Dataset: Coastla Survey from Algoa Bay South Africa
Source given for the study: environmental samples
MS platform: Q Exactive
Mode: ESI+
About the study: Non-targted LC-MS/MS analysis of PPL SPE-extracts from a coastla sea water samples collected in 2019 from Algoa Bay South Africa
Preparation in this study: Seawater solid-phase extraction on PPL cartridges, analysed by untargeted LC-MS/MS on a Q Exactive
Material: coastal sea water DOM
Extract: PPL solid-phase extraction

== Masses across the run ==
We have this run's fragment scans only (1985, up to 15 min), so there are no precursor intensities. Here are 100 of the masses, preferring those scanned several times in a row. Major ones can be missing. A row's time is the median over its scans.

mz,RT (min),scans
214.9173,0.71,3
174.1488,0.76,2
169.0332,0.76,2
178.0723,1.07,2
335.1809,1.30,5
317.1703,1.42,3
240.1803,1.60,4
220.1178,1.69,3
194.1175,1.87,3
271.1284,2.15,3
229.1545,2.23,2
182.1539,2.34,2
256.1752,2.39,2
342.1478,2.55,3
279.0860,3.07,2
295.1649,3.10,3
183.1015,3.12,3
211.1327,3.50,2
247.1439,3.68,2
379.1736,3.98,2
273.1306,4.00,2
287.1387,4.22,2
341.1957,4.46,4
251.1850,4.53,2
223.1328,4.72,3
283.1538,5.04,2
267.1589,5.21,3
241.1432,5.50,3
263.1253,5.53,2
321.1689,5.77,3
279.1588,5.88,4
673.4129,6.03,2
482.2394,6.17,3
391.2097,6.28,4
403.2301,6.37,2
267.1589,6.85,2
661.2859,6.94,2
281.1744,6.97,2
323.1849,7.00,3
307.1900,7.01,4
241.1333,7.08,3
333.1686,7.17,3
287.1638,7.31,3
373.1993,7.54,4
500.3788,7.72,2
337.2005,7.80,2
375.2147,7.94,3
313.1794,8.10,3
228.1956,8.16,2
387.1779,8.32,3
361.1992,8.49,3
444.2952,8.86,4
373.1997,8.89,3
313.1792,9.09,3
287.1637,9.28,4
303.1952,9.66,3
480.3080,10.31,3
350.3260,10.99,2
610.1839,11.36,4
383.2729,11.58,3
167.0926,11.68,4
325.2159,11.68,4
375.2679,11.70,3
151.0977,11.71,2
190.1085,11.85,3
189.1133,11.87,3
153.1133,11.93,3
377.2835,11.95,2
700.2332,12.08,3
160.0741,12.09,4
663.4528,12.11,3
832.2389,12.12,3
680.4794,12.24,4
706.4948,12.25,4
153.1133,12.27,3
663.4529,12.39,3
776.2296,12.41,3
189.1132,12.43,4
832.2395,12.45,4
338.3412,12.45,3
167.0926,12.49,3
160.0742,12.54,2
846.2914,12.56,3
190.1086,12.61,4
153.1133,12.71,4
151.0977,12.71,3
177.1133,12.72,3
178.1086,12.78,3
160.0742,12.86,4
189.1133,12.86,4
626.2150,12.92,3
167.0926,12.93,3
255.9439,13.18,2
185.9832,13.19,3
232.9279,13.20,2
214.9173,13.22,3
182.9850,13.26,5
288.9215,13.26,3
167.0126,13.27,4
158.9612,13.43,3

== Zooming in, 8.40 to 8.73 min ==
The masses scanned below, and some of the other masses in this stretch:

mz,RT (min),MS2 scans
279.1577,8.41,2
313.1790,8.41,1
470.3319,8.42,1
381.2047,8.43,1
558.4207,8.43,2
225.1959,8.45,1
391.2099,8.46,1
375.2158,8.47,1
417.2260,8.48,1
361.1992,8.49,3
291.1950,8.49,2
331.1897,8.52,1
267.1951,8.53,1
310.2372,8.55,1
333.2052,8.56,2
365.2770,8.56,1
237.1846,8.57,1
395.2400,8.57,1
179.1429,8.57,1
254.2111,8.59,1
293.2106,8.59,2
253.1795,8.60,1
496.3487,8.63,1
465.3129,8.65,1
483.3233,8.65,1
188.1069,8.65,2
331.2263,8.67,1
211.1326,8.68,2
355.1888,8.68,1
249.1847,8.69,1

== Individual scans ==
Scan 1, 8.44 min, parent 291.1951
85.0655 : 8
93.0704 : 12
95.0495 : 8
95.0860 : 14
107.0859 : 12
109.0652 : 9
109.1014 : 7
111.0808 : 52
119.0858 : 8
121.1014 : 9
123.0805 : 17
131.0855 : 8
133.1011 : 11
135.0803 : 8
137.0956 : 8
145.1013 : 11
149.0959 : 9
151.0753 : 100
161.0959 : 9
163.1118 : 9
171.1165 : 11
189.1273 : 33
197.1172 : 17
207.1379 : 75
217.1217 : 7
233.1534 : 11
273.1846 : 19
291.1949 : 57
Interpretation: Ion formula C18H27O3+; adduct and structure open. Confidence 0.99.
Assigned peaks: 85.0655: C5H9O+; 93.0704: C7H9+; 95.0495: C6H7O+; 95.0860: C7H11+; 107.0859: C8H11+; 109.0652: C7H9O+; 109.1014: C8H13+; 111.0808: C7H11O+; 119.0858: C9H11+; 121.1014: C9H13+; 123.0805: C8H11O+; 131.0855: C10H11+; 133.1011: C10H13+; 135.0803: C9H11O+; 137.0956: C9H13O+; 145.1013: C11H13+; 149.0959: C10H13O+; 151.0753: C9H11O2+; 161.0959: C11H13O+; 163.1118: C11H15O+; 171.1165: C13H15+; 189.1273: C13H17O+; 197.1172: C11H17O3+ (C7H10 lost); 207.1379: C13H19O2+ (C5H8O lost); 217.1217: C14H17O2+ (C4H10O lost); 233.1534: C15H21O2+ (C3H6O lost); 273.1846: C18H25O2+ (H2O lost); 291.1949: C18H27O3+ (precursor)

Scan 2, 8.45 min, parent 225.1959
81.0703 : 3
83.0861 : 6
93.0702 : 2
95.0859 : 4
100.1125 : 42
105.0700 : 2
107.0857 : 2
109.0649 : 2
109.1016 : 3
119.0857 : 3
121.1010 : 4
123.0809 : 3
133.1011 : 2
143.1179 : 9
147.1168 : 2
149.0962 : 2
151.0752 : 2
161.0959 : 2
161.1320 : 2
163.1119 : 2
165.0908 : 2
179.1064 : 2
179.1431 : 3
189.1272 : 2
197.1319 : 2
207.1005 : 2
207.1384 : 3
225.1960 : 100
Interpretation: [M+H]+ of C13H24N2O, probably Dicyclohexylurea, O=C(NC1CCCCC1)NC1CCCCC1. Confidence 0.77.
Assigned peaks: 81.0703: C6H9+; 83.0861: C6H11+; 93.0702: C7H9+; 95.0859: C7H11+; 100.1125: C6H14N+; 105.0700: C8H9+; 107.0857: C8H11+; 109.0649: C7H9O+; 109.1016: C8H13+; 119.0857: C9H11+; 121.1010: C9H13+; 123.0809: C8H11O+; 133.1011: C10H13+; 143.1179: C7H15N2O+ (C6H10 lost); 147.1168: C11H15+; 161.1320: C12H17+; 179.1431: C12H19O+ (CH6N2 lost); 225.1960: C13H25N2O+ (precursor)
Candidates for C13H24N2O [M+H]+, with the chance of each: Dicyclohexylurea, O=C(NC1CCCCC1)NC1CCCCC1, p=0.77; other, p=0.23

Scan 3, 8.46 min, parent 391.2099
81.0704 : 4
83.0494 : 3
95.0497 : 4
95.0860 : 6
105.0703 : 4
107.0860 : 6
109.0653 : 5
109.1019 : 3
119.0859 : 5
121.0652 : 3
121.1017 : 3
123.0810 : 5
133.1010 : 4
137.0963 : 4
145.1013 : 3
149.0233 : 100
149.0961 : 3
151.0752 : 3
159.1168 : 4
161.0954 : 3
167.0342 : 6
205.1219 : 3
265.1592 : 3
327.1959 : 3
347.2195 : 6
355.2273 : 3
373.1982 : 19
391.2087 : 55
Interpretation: Formula candidates: C22H31O6+ 0.81. If C22H31O6+: fragments: 167.0342 C8H7O4+, 149.0233 C8H5O3+, 123.0810 C8H11O+, 119.0859 C9H11+, 109.0653 C7H9O+, 107.0860 C8H11+, 105.0703 C8H9+, 95.0860 C7H11+, 81.0704 C6H9+. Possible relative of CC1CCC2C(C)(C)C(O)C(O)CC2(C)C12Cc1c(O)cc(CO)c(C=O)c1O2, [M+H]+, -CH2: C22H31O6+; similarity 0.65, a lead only.

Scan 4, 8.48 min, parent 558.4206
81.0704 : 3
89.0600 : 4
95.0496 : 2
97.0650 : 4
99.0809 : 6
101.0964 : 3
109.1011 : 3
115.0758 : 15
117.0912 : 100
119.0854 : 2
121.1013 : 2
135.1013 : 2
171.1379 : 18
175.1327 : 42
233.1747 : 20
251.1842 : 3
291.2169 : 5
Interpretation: [M+NH4]+ of C27H56O10; best candidate, uncertain: PPG (9), CC(O)COC(C)COC(C)COC(C)COC(C)COC(C)COC(C)COC(C)COC(C)CO. Confidence 0.66.
Assigned peaks: 89.0600: C4H9O2+; 99.0809: C6H11O+; 115.0758: C6H11O2+; 117.0912: C6H13O2+; 171.1379: C10H19O2+; 175.1327: C9H19O3+; 233.1747: C12H25O4+; 291.2169: C15H31O5+
Candidates for C27H56O10 [M+NH4]+, with the chance of each: PPG (9), CC(O)COC(C)COC(C)COC(C)COC(C)COC(C)COC(C)COC(C)COC(C)CO, p=0.66; other, p=0.34

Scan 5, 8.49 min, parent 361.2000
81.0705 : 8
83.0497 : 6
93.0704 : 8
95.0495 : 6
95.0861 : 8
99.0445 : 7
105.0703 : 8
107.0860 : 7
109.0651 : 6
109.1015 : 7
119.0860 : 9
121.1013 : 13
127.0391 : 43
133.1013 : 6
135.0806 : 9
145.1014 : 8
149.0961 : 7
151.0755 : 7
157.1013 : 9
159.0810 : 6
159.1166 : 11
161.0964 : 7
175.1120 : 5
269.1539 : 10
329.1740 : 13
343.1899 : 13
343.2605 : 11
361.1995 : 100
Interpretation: Ion formula C21H29O5+; adduct and structure open. Confidence 1.00.
Assigned peaks: 81.0705: C6H9+; 83.0497: C5H7O+; 93.0704: C7H9+; 95.0495: C6H7O+; 95.0861: C7H11+; 99.0445: C5H7O2+; 105.0703: C8H9+; 107.0860: C8H11+; 109.0651: C7H9O+; 109.1015: C8H13+; 119.0860: C9H11+; 121.1013: C9H13+; 127.0391: C6H7O3+; 133.1013: C10H13+; 135.0806: C9H11O+; 145.1014: C11H13+; 149.0961: C10H13O+; 151.0755: C9H11O2+; 157.1013: C12H13+; 159.0810: C11H11O+; 159.1166: C12H15+; 161.0964: C11H13O+; 175.1120: C12H15O+; 269.1539: C18H21O2+ (C3H8O3 lost); 343.1899: C21H27O4+ (H2O lost); 361.1995: C21H29O5+ (precursor)

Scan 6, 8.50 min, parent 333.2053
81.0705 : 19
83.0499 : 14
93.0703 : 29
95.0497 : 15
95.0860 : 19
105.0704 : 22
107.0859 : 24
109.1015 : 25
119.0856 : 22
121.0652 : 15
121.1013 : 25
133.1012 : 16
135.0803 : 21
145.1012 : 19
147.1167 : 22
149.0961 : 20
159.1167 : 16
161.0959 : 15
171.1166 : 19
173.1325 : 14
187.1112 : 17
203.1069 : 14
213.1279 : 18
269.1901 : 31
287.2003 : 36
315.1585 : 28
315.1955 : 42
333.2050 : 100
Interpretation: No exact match. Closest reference: 12,15-dihydroxy-7-methyl-8-oxabicyclo[11.3.0]hexadeca-2,10-dien-9-one, CC1CCCC=CC2CC(O)CC2C(O)C=CC(=O)O1 ([M+H-H2O]+ 263.1642), shifted by +70.0419 (+C4H6O). That gives C20H29O4+. Treat the relationship as a lead only.
Assigned peaks: 81.0705: C6H9+; 83.0499: C5H7O+; 93.0703: C7H9+; 95.0497: C6H7O+; 95.0860: C7H11+; 105.0704: C8H9+; 107.0859: C8H11+; 109.1015: C8H13+; 119.0856: C9H11+; 121.0652: C8H9O+; 121.1013: C9H13+; 133.1012: C10H13+; 135.0803: C9H11O+; 145.1012: C11H13+; 147.1167: C11H15+; 149.0961: C10H13O+; 159.1167: C12H15+; 161.0959: C11H13O+; 171.1166: C13H15+; 173.1325: C13H17+; 187.1112: C13H15O+; 203.1069: C13H15O2+; 213.1279: C15H17O+; 269.1901: C19H25O+ (CH2O2 + H2O lost); 287.2003: C19H27O2+ (CH2O2 lost); 315.1955: C20H27O3+ (H2O lost); 333.2050: C20H29O4+ (precursor)

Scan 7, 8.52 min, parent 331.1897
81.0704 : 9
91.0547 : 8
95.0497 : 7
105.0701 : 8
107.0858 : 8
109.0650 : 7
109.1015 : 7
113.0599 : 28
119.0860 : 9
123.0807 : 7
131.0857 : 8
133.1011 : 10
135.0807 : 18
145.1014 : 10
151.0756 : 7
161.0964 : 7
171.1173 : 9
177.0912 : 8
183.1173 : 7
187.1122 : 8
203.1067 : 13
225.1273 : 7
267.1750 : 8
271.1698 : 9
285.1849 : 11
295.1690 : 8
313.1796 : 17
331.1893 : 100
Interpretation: Ion formula C20H27O4+; adduct and structure open. Confidence 1.00.
Assigned peaks: 81.0704: C6H9+; 91.0547: C7H7+; 95.0497: C6H7O+; 105.0701: C8H9+; 107.0858: C8H11+; 109.0650: C7H9O+; 109.1015: C8H13+; 113.0599: C6H9O2+; 119.0860: C9H11+; 123.0807: C8H11O+; 131.0857: C10H11+; 133.1011: C10H13+; 135.0807: C9H11O+; 145.1014: C11H13+; 151.0756: C9H11O2+; 161.0964: C11H13O+; 171.1173: C13H15+; 177.0912: C11H13O2+; 183.1173: C14H15+; 187.1122: C13H15O+; 203.1067: C13H15O2+; 225.1273: C16H17O+; 267.1750: C19H23O+ (CH2O2 + H2O lost); 271.1698: C18H23O2+ (C2H4O2 lost); 285.1849: C19H25O2+ (CH2O2 lost); 295.1690: C20H23O2+ (2 H2O lost); 313.1796: C20H25O3+ (H2O lost); 331.1893: C20H27O4+ (precursor)

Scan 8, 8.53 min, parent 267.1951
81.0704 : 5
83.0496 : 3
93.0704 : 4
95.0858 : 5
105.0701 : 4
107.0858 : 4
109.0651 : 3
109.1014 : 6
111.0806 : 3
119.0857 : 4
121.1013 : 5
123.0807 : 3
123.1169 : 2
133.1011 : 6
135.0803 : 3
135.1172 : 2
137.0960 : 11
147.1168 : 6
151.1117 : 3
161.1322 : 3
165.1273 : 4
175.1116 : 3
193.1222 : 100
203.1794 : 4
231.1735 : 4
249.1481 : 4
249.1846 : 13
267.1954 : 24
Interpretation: Tentative composition C16H27O3+. A better scan would help confirm this. Confidence 0.58.
Assigned peaks: 81.0704: C6H9+; 95.0858: C7H11+; 105.0701: C8H9+; 109.1014: C8H13+; 119.0857: C9H11+; 121.1013: C9H13+; 133.1011: C10H13+; 137.0960: C9H13O+; 147.1168: C11H15+; 165.1273: C11H17O+; 193.1222: C12H17O2+ (C4H10O lost); 249.1846: C16H25O2+ (H2O lost); 267.1954: C16H27O3+ (precursor)
Candidates for C16H26O3 [M+H]+, with the chance of each: 9-(5-propylfuran-2-yl)nonanoic acid, CCCc1ccc(CCCCCCCCC(=O)O)o1, p=0.13; 5-Butyl-2-furanoctanoic acid, CCCCc1ccc(CCCCCCCC(=O)O)o1, p=0.07; other, p=0.80

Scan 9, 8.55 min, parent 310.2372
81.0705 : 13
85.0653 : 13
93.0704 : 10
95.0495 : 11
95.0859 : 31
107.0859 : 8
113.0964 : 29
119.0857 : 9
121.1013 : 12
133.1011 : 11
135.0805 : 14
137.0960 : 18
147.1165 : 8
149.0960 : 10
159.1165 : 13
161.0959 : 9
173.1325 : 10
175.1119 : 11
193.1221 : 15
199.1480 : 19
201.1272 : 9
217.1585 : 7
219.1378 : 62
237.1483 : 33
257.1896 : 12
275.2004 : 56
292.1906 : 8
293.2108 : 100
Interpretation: Ion C18H32NO3+, likely [M+NH4]+ of C18H28O3; structure open. Confidence 0.88.
Assigned peaks: 81.0705: C6H9+; 85.0653: C5H9O+; 93.0704: C7H9+; 95.0495: C6H7O+; 95.0859: C7H11+; 107.0859: C8H11+; 113.0964: C7H13O+; 119.0857: C9H11+; 121.1013: C9H13+; 133.1011: C10H13+; 135.0805: C9H11O+; 137.0960: C9H13O+; 147.1165: C11H15+; 149.0960: C10H13O+; 159.1165: C12H15+; 161.0959: C11H13O+; 193.1221: C12H17O2+; 199.1480: C15H19+; 217.1585: C15H21O+; 237.1483: C14H21O3+ (C4H11N lost); 257.1896: C18H25O+ (2 H2O + NH3 lost); 275.2004: C18H27O2+ (H2O + NH3 lost); 293.2108: C18H29O3+ (NH3 lost)

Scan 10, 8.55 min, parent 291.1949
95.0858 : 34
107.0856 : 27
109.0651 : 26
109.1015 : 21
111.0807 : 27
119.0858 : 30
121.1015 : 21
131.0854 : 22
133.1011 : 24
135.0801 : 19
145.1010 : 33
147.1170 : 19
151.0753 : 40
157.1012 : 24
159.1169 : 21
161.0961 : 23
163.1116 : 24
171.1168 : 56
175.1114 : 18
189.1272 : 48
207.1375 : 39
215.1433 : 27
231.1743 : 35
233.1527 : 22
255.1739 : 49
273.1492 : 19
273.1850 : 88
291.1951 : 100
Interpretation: Ion formula C18H27O3+; adduct and structure open. Confidence 1.00.
Assigned peaks: 95.0858: C7H11+; 107.0856: C8H11+; 109.0651: C7H9O+; 109.1015: C8H13+; 111.0807: C7H11O+; 119.0858: C9H11+; 121.1015: C9H13+; 131.0854: C10H11+; 133.1011: C10H13+; 135.0801: C9H11O+; 145.1010: C11H13+; 147.1170: C11H15+; 151.0753: C9H11O2+; 157.1012: C12H13+; 159.1169: C12H15+; 161.0961: C11H13O+; 163.1116: C11H15O+; 171.1168: C13H15+; 175.1114: C12H15O+; 189.1272: C13H17O+; 207.1375: C13H19O2+ (C5H8O lost); 215.1433: C15H19O+ (C3H8O2 lost); 231.1743: C16H23O+ (C2H4O2 lost); 255.1739: C18H23O+ (2 H2O lost); 273.1850: C18H25O2+ (H2O lost); 291.1951: C18H27O3+ (precursor)

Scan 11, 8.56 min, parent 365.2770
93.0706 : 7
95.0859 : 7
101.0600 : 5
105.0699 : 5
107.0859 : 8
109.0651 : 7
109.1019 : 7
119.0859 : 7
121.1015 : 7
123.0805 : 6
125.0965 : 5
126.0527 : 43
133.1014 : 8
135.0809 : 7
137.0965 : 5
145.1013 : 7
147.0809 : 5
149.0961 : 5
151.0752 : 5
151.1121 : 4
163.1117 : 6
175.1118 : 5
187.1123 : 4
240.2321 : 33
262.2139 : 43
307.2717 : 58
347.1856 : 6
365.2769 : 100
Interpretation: Tentatively Lauramidopropyl betaine, CCCCCCCCCCCC(=O)NCCC[N+](C)(C)CC(=O)[O-] or a related isomer (C19H38N2O3, [M+Na]+). The call may need more than this one scan. Confidence 0.58.
Assigned peaks: 93.0706: C7H9+; 95.0859: C7H11+; 101.0600: C5H9O2+; 105.0699: C8H9+; 107.0859: C8H11+; 109.0651: C7H9O+; 109.1019: C8H13+; 119.0859: C9H11+; 121.1015: C9H13+; 123.0805: C8H11O+; 125.0965: C8H13O+; 126.0527: C4H9NNaO2+; 133.1014: C10H13+; 135.0809: C9H11O+; 137.0965: C9H13O+; 145.1013: C11H13+; 147.0809: C10H11O+; 149.0961: C10H13O+; 151.0752: C9H11O2+; 151.1121: C10H15O+; 163.1117: C11H15O+; 175.1118: C12H15O+; 187.1123: C13H15O+; 240.2321: C15H30NO+; 262.2139: C15H29NNaO+; 307.2717: C17H36N2NaO+ (C2H2O2 lost); 365.2769: C19H38N2NaO3+ (precursor)

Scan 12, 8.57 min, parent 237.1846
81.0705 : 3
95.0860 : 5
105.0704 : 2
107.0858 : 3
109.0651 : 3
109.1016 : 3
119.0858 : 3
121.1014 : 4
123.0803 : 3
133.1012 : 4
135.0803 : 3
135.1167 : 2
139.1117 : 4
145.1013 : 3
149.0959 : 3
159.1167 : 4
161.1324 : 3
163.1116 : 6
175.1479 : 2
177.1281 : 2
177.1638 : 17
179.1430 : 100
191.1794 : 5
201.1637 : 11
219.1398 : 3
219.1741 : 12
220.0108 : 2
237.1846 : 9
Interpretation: Ion formula C15H25O2+; adduct and structure open. Confidence 1.00.
Assigned peaks: 95.0860: C7H11+; 139.1117: C9H15O+ (C6H10O lost); 163.1116: C11H15O+ (C4H10O lost); 177.1638: C13H21+ (C2H4O2 lost); 179.1430: C12H19O+ (C3H6O lost); 191.1794: C14H23+ (CH2O2 lost); 201.1637: C15H21+ (2 H2O lost); 219.1741: C15H23O+ (H2O lost); 237.1846: C15H25O2+ (precursor)

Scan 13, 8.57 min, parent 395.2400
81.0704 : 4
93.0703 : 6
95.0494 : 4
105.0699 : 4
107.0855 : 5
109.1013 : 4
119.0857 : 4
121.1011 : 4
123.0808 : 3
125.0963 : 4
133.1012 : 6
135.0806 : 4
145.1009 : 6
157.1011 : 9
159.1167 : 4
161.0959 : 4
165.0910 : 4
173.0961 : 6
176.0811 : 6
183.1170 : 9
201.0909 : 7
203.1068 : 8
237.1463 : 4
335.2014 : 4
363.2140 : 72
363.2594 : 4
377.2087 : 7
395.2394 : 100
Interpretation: Tentative composition C20H36NaO6+. Confidence 0.84.
Assigned peaks: 81.0704: C6H9+; 93.0703: C7H9+; 95.0494: C6H7O+; 105.0699: C8H9+; 107.0855: C8H11+; 109.1013: C8H13+; 119.0857: C9H11+; 121.1011: C9H13+; 123.0808: C8H11O+; 125.0963: C8H13O+; 133.1012: C10H13+; 135.0806: C9H11O+; 145.1009: C11H13+; 157.1011: C12H13+; 159.1167: C12H15+; 161.0959: C11H13O+; 165.0910: C10H13O2+; 173.0961: C12H13O+; 183.1170: C14H15+; 201.0909: C13H13O2+; 203.1068: C13H15O2+; 237.1463: C12H22NaO3+; 363.2140: C19H32NaO5+ (CH4O lost); 395.2394: C20H36NaO6+ (precursor)

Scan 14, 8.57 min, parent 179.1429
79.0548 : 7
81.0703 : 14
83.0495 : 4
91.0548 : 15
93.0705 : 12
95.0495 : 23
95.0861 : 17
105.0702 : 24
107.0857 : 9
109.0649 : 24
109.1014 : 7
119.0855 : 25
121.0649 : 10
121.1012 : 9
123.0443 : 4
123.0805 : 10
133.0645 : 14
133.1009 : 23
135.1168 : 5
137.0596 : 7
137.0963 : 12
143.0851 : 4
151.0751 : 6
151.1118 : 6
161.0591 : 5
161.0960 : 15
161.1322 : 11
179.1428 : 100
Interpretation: Ion formula C12H19O+; adduct and structure open. Confidence 1.00.
Assigned peaks: 79.0548: C6H7+; 81.0703: C6H9+ (C6H10O lost); 83.0495: C5H7O+ (C7H12 lost); 91.0548: C7H7+ (C5H12O lost); 93.0705: C7H9+ (C5H10O lost); 95.0495: C6H7O+ (C6H12 lost); 95.0861: C7H11+ (C5H8O lost); 105.0702: C8H9+ (C4H10O lost); 107.0857: C8H11+ (C4H8O lost); 109.0649: C7H9O+ (C5H10 lost); 109.1014: C8H13+ (C4H6O lost); 119.0855: C9H11+ (C3H8O lost); 121.0649: C8H9O+ (C4H10 lost); 121.1012: C9H13+ (C3H6O lost); 123.0805: C8H11O+ (C4H8 lost); 133.1009: C10H13+ (C2H6O lost); 135.1168: C10H15+ (C2H4O lost); 137.0963: C9H13O+ (C3H6 lost); 151.1118: C10H15O+ (C2H4 lost); 161.1322: C12H17+ (H2O lost); 179.1428: C12H19O+ (precursor)

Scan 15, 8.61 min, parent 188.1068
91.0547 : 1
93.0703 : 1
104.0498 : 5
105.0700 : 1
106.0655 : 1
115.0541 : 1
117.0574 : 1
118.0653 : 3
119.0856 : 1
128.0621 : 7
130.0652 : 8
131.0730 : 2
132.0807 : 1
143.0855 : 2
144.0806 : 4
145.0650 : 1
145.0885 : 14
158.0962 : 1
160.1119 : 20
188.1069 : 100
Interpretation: Ion formula C12H14NO+; adduct and structure open. Confidence 0.98.
Assigned peaks: 91.0547: C7H7+ (C5H7NO lost); 104.0498: C7H6N+ (C5H8O lost); 105.0700: C8H9+ (C4H5NO lost); 118.0653: C8H8N+ (C4H6O lost); 128.0621: C10H8+•; 130.0652: C9H8N+ (C3H6O lost); 132.0807: C9H10N+ (C3H4O lost); 143.0855: C11H11+ (CH3NO lost); 144.0806: C10H10N+ (C2H4O lost); 145.0885: C10H11N+•; 160.1119: C11H14N+ (CO lost); 188.1069: C12H14NO+ (precursor)

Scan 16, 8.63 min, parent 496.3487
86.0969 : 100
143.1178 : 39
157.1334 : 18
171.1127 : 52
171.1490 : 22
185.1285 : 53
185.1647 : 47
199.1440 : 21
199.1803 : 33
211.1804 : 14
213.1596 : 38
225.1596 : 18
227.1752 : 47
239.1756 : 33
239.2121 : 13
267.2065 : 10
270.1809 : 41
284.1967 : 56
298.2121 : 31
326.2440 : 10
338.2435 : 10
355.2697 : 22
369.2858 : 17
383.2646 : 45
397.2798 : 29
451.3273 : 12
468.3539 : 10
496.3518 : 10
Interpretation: Ion C25H46N5O5+, likely [M+H]+ of C25H45N5O5; structure open. Confidence 1.00. Class: Carboxylic acids and derivatives.
Assigned peaks: 86.0969: C5H12N+; 143.1178: C7H15N2O+; 157.1334: C8H17N2O+; 171.1127: C8H15N2O2+; 171.1490: C9H19N2O+; 185.1285: C9H17N2O2+; 185.1647: C10H21N2O+; 199.1440: C10H19N2O2+; 199.1803: C11H23N2O+; 211.1804: C12H23N2O+; 213.1596: C11H21N2O2+; 225.1596: C12H21N2O2+; 227.1752: C12H23N2O2+; 239.1756: C13H23N2O2+; 239.2121: C14H27N2O+; 267.2065: C15H27N2O2+; 270.1809: C13H24N3O3+; 284.1967: C14H26N3O3+; 298.2121: C15H28N3O3+; 326.2440: C17H32N3O3+; 338.2435: C18H32N3O3+; 355.2697: C18H35N4O3+; 369.2858: C19H37N4O3+; 383.2646: C19H35N4O4+; 451.3273: C24H43N4O4+ (CH3NO lost); 468.3539: C24H46N5O4+ (CO lost); 496.3518: C25H46N5O5+ (precursor)

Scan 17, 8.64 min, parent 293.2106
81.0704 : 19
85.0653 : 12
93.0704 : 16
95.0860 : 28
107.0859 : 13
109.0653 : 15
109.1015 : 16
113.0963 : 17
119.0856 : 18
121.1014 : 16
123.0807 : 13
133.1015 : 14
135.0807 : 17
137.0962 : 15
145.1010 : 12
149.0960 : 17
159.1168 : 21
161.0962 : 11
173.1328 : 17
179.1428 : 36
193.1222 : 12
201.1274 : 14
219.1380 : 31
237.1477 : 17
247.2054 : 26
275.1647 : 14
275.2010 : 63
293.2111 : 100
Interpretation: Appears at about the same time as scan 9, and the two masses fit one molecule, C18H28O3, as [M+NH4]+ there and [M+H]+ here. That would make the ion C18H29O3+.
Assigned peaks: 81.0704: C6H9+; 85.0653: C5H9O+; 93.0704: C7H9+; 95.0860: C7H11+; 107.0859: C8H11+; 109.0653: C7H9O+; 109.1015: C8H13+; 113.0963: C7H13O+; 119.0856: C9H11+; 121.1014: C9H13+; 123.0807: C8H11O+; 133.1015: C10H13+; 135.0807: C9H11O+; 137.0962: C9H13O+; 145.1010: C11H13+; 149.0960: C10H13O+; 159.1168: C12H15+; 161.0962: C11H13O+; 173.1328: C13H17+; 179.1428: C12H19O+; 193.1222: C12H17O2+; 219.1380: C14H19O2+ (C4H10O lost); 247.2054: C17H27O+ (CH2O2 lost); 275.2010: C18H27O2+ (H2O lost); 293.2111: C18H29O3+ (precursor)

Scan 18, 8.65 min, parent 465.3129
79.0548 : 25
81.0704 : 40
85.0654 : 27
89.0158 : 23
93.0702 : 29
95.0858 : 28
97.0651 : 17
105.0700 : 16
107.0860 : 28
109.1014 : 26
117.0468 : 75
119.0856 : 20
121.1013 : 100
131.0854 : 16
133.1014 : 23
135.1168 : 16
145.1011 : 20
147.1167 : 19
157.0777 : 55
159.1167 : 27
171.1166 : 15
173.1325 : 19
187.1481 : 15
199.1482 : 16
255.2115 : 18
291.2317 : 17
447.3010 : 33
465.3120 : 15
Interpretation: By mass alone: 173.1325 C13H17+, 171.1166 C13H15+, 159.1167 C12H15+, 147.1167 C11H15+, 145.1011 C11H13+, 135.1168 C10H15+, 133.1014 C10H13+, 131.0854 C10H11+, 121.1013 C9H13+, 119.0856 C9H11+, 109.1014 C8H13+, 107.0860 C8H11+, 105.0700 C8H9+, 97.0651 C6H9O+, 95.0858 C7H11+, 93.0702 C7H9+, 85.0654 C5H9O+, 81.0704 C6H9+, 79.0548 C6H7+. Formula candidates: C27H46O4P+ 0.44.

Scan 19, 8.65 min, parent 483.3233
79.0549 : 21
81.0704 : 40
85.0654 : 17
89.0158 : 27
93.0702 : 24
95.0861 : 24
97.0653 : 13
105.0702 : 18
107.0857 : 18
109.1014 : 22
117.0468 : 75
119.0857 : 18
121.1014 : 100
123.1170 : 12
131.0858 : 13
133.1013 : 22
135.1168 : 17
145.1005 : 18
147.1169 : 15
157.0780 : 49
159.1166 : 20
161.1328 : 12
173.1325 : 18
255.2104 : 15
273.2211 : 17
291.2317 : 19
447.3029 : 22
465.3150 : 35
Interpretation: Precursor loses H2O to 465.3150, 2 H2O to 447.3029. By mass alone: 173.1325 C13H17+, 161.1328 C12H17+, 159.1166 C12H15+, 147.1169 C11H15+, 135.1168 C10H15+, 133.1013 C10H13+, 131.0858 C10H11+, 123.1170 C9H15+, 121.1014 C9H13+, 119.0857 C9H11+, 109.1014 C8H13+, 107.0857 C8H11+, 105.0702 C8H9+, 97.0653 C6H9O+, 95.0861 C7H11+, 93.0702 C7H9+, 85.0654 C5H9O+, 81.0704 C6H9+, 79.0549 C6H7+. Formula candidates: C27H48O5P+ 0.50. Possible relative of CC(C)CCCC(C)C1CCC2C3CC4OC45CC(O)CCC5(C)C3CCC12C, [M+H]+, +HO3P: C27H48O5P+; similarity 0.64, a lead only.

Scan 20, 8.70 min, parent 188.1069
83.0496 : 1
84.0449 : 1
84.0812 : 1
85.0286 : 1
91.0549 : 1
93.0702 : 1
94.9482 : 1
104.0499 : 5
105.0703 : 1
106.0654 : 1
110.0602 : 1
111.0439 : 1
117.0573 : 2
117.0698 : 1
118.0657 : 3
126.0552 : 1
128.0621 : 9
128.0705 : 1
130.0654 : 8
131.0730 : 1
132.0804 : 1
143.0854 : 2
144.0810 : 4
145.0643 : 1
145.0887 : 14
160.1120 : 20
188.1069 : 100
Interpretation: Ion formula C12H14NO+; adduct and structure open. Confidence 0.98.
Assigned peaks: 83.0496: C5H7O+; 84.0449: C4H6NO+; 91.0549: C7H7+ (C5H7NO lost); 104.0499: C7H6N+ (C5H8O lost); 106.0654: C7H8N+ (C5H6O lost); 110.0602: C6H8NO+ (C6H6 lost); 117.0698: C9H9+ (C3H5NO lost); 118.0657: C8H8N+ (C4H6O lost); 128.0621: C10H8+•; 130.0654: C9H8N+ (C3H6O lost); 132.0804: C9H10N+ (C3H4O lost); 143.0854: C11H11+ (CH3NO lost); 144.0810: C10H10N+ (C2H4O lost); 145.0643: C10H9O+ (C2H5N lost); 145.0887: C10H11N+•; 160.1120: C11H14N+ (CO lost); 188.1069: C12H14NO+ (precursor)

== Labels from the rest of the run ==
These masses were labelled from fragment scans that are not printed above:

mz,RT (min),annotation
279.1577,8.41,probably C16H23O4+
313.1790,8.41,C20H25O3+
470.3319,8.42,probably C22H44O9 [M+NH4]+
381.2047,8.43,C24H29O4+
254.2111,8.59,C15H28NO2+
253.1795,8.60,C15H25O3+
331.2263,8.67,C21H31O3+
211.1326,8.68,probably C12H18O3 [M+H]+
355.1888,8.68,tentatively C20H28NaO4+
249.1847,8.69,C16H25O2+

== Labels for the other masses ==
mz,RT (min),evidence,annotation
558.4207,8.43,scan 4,"tentatively PPG (9), C27H56O10 [M+NH4]+, usually a lab contaminant"
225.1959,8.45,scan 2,"likely Dicyclohexylurea, C13H24N2O [M+H]+, usually a lab contaminant"
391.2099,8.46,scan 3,unassigned
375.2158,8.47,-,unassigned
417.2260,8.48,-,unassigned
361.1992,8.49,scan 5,C21H29O5+
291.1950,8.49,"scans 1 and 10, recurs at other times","C18H27O3+ (perhaps background, or a peak's tail)"
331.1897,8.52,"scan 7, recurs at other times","C20H27O4+ (perhaps background, or a peak's tail)"
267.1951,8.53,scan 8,tentatively C16H27O3+
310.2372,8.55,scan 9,probably C18H28O3 [M+NH4]+
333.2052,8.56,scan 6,C20H29O4+
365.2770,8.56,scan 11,"tentatively Lauramidopropyl betaine or an isomer, C19H38N2O3 [M+Na]+, usually a lab contaminant"
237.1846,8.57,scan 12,C15H25O2+
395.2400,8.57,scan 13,tentatively C20H36NaO6+
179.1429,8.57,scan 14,C12H19O+
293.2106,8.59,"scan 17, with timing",probably [M+H]+ of the molecule that gives 310.2372 (C18H28O3)
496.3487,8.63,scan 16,probably C25H45N5O5 [M+H]+
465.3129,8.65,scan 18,unassigned
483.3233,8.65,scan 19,unassigned
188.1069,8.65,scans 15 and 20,C12H14NO+

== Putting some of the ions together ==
- At 8.55 min, 2 masses probably come from one molecule, C18H28O3: 310.2372 [M+NH4]+ and 293.2106 [M+H]+.